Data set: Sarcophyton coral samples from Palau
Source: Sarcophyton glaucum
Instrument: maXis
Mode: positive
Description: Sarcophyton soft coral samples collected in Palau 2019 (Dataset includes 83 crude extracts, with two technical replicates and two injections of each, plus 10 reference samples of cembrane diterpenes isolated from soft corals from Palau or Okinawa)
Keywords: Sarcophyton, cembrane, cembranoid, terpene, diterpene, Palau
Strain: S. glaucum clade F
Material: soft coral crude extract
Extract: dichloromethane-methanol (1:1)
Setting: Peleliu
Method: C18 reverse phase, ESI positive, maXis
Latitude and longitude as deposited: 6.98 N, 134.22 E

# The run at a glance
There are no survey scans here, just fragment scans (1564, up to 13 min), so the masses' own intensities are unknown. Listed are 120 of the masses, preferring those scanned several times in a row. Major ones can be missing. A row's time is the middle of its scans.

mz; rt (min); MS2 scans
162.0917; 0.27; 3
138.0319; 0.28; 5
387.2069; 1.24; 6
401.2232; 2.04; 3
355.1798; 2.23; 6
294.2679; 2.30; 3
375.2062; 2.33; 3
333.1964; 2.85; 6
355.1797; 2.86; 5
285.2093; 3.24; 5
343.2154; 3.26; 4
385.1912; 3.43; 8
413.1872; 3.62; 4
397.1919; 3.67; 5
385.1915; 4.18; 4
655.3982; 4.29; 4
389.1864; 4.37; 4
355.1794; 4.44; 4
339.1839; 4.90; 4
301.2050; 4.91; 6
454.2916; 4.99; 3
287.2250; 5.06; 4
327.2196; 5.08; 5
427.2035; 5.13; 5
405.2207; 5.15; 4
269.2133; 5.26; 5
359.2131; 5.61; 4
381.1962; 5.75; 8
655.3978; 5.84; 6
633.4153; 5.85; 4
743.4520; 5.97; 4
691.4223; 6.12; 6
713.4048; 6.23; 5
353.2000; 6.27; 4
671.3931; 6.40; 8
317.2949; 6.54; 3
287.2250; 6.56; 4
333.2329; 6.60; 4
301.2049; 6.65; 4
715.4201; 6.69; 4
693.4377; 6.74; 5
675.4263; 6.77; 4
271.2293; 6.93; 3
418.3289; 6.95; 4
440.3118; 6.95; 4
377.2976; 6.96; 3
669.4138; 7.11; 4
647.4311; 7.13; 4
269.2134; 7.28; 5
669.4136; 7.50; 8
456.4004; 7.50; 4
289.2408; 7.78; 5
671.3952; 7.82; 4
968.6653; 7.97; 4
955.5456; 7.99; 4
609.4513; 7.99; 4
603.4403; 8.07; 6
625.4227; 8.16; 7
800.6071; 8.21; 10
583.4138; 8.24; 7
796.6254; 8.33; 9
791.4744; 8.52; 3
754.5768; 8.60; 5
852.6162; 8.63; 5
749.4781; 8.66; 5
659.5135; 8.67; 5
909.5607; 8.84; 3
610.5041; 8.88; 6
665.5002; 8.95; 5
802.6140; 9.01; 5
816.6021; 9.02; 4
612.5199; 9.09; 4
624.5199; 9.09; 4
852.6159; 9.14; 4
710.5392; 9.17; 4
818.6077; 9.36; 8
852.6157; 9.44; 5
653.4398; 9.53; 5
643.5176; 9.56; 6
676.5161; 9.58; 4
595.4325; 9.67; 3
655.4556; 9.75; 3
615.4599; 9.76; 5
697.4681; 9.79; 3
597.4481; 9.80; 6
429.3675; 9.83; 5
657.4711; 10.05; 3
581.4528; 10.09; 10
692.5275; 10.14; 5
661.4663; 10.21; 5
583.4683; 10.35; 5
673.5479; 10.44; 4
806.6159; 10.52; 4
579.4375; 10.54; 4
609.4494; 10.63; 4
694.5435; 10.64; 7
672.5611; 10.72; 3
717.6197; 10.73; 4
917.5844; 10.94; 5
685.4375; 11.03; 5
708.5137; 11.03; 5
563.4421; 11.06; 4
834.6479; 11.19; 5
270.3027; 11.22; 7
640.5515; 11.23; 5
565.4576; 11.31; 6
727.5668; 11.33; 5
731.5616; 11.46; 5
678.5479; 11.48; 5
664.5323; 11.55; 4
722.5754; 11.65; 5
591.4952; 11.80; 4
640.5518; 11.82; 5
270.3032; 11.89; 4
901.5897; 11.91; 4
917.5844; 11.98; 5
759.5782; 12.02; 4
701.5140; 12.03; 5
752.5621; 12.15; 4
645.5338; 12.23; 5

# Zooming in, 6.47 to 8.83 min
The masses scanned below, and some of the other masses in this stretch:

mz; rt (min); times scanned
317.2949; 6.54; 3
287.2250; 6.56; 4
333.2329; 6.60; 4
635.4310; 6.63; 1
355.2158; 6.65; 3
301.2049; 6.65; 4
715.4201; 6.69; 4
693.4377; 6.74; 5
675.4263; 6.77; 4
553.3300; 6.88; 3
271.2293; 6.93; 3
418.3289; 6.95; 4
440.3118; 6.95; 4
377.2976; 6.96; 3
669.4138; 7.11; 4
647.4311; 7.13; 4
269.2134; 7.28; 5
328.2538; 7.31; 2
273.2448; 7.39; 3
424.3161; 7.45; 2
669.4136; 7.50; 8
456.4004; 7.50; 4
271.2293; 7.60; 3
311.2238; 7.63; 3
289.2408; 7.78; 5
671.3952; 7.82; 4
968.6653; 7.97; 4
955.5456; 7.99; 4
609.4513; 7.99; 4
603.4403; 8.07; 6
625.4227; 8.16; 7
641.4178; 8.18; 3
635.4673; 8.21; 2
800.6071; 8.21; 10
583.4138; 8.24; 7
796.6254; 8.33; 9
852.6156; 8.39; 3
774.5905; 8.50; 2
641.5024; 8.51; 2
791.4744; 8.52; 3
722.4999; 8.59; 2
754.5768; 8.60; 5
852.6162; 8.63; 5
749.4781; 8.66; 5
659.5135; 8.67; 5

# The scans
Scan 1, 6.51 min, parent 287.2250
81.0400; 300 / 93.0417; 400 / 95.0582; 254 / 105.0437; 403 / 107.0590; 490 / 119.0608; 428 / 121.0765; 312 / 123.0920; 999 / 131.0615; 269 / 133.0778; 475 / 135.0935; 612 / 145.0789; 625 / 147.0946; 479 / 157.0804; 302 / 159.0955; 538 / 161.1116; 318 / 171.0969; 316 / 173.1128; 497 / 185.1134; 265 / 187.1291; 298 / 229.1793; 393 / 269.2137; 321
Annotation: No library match. No formula scored well. Neutral losses: H2O to 269.2137. Fragments with one fitting formula: 123.0920 C7H11N2+, 121.0765 C7H9N2+, 119.0608 C7H7N2+.

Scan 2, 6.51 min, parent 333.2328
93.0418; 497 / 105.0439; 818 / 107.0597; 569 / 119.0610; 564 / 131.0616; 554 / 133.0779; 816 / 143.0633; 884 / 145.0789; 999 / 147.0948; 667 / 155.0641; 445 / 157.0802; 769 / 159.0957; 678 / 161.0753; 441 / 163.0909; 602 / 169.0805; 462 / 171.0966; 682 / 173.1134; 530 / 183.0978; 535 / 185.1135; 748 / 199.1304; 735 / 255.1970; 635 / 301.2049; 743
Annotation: Tentative composition C23H29N2+. This ion alone may not settle the call. Some main peaks are unassigned, so the spectrum may be mixed.

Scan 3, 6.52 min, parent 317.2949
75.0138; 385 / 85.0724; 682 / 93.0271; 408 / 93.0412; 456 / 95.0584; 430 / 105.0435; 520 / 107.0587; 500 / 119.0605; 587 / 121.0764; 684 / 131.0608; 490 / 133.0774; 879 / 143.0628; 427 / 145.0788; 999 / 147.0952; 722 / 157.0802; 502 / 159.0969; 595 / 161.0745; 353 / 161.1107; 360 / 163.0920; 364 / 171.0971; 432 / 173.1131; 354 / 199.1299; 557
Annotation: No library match. No formula scored well. Fragments with one fitting formula: 121.0764 C7H9N2+, 119.0605 C7H7N2+.

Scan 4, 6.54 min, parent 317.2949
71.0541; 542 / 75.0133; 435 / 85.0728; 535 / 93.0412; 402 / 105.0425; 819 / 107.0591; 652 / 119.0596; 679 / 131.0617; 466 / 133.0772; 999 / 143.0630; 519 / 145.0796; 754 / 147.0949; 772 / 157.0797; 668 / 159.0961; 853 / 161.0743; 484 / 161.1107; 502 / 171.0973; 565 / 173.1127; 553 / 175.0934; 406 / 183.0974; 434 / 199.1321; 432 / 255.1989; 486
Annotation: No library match. No formula scored well.

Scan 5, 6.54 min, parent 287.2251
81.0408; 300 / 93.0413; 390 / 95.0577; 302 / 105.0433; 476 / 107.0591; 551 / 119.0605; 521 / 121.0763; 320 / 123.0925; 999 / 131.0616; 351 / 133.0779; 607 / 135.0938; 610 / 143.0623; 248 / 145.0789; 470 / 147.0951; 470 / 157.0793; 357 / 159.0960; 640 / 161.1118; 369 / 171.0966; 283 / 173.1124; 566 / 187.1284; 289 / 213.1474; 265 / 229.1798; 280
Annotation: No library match. No formula scored well. Fragments with one fitting formula: 121.0763 C7H9N2+, 119.0605 C7H7N2+.

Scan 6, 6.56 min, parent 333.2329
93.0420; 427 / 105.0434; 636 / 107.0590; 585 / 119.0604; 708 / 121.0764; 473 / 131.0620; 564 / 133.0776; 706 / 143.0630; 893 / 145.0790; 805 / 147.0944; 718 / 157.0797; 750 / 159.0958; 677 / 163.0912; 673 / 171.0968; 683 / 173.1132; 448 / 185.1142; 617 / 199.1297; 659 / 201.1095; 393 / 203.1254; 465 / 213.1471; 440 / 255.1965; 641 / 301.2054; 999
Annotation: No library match. No formula scored well. Neutral losses: CH4O to 301.2054. Fragments with one fitting formula: 121.0764 C7H9N2+, 119.0604 C7H7N2+.

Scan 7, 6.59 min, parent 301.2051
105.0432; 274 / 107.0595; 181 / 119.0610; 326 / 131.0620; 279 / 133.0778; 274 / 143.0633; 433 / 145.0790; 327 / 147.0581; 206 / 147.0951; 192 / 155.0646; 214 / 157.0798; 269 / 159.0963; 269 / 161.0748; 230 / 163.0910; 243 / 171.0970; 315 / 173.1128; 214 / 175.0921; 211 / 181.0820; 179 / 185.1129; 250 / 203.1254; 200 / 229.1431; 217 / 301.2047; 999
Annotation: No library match. No formula scored well.

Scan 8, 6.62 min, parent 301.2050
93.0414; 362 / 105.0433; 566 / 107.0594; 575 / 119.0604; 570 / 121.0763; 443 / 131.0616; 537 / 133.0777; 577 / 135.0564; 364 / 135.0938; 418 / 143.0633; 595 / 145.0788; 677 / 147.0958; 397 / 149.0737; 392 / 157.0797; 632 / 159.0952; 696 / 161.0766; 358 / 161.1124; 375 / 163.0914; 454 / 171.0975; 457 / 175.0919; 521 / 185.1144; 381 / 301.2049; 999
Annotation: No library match. No formula scored well.

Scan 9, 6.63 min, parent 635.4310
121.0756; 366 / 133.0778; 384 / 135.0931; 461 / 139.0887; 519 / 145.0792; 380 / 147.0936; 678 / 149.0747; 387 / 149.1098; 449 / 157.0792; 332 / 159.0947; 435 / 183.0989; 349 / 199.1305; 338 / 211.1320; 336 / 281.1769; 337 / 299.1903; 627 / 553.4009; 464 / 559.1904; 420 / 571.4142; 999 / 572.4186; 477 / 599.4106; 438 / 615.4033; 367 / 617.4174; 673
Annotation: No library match. No formula scored well. Neutral losses: CH2O2 + H2O to 571.4142. Fragments with one fitting formula: 121.0756 C7H9N2+.

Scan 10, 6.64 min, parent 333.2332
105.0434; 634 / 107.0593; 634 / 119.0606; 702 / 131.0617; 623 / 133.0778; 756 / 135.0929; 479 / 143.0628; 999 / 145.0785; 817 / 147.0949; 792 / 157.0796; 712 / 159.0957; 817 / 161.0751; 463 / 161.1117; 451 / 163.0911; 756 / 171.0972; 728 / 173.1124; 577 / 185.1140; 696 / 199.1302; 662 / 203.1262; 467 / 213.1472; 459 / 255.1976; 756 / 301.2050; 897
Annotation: Tentative composition C23H29N2+. This ion alone may not settle the call. Some main peaks are unassigned, so the spectrum may be mixed.

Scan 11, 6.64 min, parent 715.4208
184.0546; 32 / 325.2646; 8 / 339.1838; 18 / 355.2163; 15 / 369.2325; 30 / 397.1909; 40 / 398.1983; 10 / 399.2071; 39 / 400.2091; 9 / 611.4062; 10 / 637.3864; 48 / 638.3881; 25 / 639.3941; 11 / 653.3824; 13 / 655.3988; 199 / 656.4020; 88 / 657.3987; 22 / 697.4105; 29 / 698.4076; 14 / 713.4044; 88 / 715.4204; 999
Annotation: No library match. No formula scored well. Neutral losses: H2O to 697.4105, C2H4O2 to 655.3988.

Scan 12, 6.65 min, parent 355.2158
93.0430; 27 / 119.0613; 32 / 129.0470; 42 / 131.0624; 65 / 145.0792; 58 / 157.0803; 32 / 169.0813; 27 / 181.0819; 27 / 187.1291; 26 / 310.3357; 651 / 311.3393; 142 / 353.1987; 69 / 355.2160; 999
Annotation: Tentative composition C23H28N2Na+. A better scan would help confirm this.

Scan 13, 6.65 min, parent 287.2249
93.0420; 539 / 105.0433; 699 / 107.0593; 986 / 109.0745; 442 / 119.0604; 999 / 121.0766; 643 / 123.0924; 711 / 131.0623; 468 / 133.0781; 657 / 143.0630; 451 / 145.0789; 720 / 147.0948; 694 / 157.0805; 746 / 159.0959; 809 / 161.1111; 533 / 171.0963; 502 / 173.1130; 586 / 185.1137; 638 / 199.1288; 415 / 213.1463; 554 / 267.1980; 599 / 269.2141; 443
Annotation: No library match. No formula scored well. Neutral losses: H2O to 269.2141. Fragments with one fitting formula: 121.0766 C7H9N2+, 119.0604 C7H7N2+.

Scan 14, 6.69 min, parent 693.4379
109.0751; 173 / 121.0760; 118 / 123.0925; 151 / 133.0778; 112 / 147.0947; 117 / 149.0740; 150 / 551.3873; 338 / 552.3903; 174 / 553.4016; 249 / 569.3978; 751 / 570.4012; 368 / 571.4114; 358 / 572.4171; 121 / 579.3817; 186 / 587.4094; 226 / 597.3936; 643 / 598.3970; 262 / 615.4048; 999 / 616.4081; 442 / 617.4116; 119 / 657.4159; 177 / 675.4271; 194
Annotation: Tentative composition C42H61O8+.
Chance of each structure for C42H60O8 [M+H]+: CC(=O)OC1CC(C)=CCCC(C)CC(=O)CC23C(=O)OC(C1C(C)C)C2CC(C)=C1CCC2=CCCC(C)(OC2=O)C(O)CCC(C)=CC13, p=0.22; something else, p=0.78
Peak assignments: 551.3873 C39H51O2+; 569.3978 C39H53O3+ loss of C3H8O5; 579.3817 C40H51O3+; 587.4094 C39H55O4+ loss of C3H6O4; 597.3936 C40H53O4+; 615.4048 C40H55O5+ loss of C2H6O3; 657.4159 C42H57O6+ loss of 2 H2O; 675.4271 C42H59O7+ loss of H2O

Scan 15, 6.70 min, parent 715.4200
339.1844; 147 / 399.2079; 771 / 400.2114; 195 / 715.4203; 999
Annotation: Tentative composition C42H60NaO8+. This ion alone may not settle the call.

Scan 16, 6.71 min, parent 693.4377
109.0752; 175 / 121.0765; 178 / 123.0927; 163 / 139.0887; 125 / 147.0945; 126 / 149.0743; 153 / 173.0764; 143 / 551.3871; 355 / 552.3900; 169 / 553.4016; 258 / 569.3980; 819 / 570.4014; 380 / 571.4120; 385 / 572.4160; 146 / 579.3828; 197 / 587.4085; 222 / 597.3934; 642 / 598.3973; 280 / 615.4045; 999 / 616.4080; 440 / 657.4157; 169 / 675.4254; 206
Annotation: Tentative composition C42H61O8+.

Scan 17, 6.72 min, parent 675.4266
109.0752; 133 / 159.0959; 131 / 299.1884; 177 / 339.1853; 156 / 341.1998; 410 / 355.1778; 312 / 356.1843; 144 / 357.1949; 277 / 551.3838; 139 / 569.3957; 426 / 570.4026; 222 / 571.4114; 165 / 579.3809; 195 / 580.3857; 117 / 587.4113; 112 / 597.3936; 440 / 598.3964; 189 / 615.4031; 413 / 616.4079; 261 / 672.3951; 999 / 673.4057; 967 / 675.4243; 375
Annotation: Tentative composition C42H59O7+. A better scan would help confirm this.

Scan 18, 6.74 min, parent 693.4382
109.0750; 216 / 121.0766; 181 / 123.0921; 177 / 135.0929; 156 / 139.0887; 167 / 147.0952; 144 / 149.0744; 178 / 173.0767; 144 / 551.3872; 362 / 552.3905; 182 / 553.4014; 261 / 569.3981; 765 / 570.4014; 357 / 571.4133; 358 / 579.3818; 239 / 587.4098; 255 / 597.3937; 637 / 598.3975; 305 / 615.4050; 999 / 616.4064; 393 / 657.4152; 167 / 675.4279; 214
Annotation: Tentative composition C42H61O8+.

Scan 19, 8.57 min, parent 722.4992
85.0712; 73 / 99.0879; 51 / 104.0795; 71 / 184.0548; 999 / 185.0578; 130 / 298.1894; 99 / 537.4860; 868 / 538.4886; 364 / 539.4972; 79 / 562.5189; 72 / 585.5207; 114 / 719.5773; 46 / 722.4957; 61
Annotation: PS 31:0, C37H72NO10P, [M+H]+; phosphatidylserine by its class-specific fragments. Only the total of carbons and double bonds is known.
Peak assignments: 537.4860 C34H65O4+ loss of C3H8NO6P; 562.5189 C36H68NO3+ loss of CH5O7P; 722.4957 C37H73NO10P+ (precursor)

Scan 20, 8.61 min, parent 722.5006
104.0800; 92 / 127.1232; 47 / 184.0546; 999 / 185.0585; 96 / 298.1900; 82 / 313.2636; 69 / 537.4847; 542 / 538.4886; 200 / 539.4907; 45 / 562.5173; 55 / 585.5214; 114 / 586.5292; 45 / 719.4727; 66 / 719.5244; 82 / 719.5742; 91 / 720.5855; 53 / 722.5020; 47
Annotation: PS 31:0, C37H72NO10P, [M+H]+; phosphatidylserine by its class-specific fragments.

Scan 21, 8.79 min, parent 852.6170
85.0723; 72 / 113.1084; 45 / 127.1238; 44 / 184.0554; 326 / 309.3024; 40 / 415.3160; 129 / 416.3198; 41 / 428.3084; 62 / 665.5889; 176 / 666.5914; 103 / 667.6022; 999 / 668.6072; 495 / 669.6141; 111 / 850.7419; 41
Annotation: Tentative composition C48H87NO9P+.
Peak assignments: 665.5889 C45H77O3+ loss of C3H10NO6P; 667.6022 C45H79O3+ loss of C3H8NO6P

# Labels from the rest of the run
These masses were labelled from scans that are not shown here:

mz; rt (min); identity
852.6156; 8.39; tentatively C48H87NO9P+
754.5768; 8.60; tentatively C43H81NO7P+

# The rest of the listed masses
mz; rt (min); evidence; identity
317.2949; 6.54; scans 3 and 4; no label
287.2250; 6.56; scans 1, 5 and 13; no label
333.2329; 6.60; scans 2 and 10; tentatively C23H29N2+ (the spectrum may be mixed)
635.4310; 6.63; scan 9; no label
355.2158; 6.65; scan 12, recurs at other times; tentatively C23H28N2Na+ (perhaps background, or a peak's tail)
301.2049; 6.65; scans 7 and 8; no label
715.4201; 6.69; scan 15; tentatively C42H60NaO8+
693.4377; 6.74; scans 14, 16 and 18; tentatively C42H61O8+
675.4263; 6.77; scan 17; tentatively C42H59O7+
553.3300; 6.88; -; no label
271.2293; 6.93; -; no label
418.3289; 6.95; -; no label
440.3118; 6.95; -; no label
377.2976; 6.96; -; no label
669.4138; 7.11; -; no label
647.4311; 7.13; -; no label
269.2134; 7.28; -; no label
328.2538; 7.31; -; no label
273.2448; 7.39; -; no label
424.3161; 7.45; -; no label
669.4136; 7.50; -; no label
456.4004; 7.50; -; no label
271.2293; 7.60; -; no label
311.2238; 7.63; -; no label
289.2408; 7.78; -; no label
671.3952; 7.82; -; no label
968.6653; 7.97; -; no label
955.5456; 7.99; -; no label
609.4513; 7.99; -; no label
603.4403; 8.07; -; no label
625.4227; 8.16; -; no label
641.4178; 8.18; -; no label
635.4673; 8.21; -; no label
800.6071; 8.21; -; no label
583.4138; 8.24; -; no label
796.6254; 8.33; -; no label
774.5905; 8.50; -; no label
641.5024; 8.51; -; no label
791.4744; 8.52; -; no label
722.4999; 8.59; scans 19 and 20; PS 31:0, C37H72NO10P [M+H]+
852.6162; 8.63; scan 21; tentatively C48H87NO9P+
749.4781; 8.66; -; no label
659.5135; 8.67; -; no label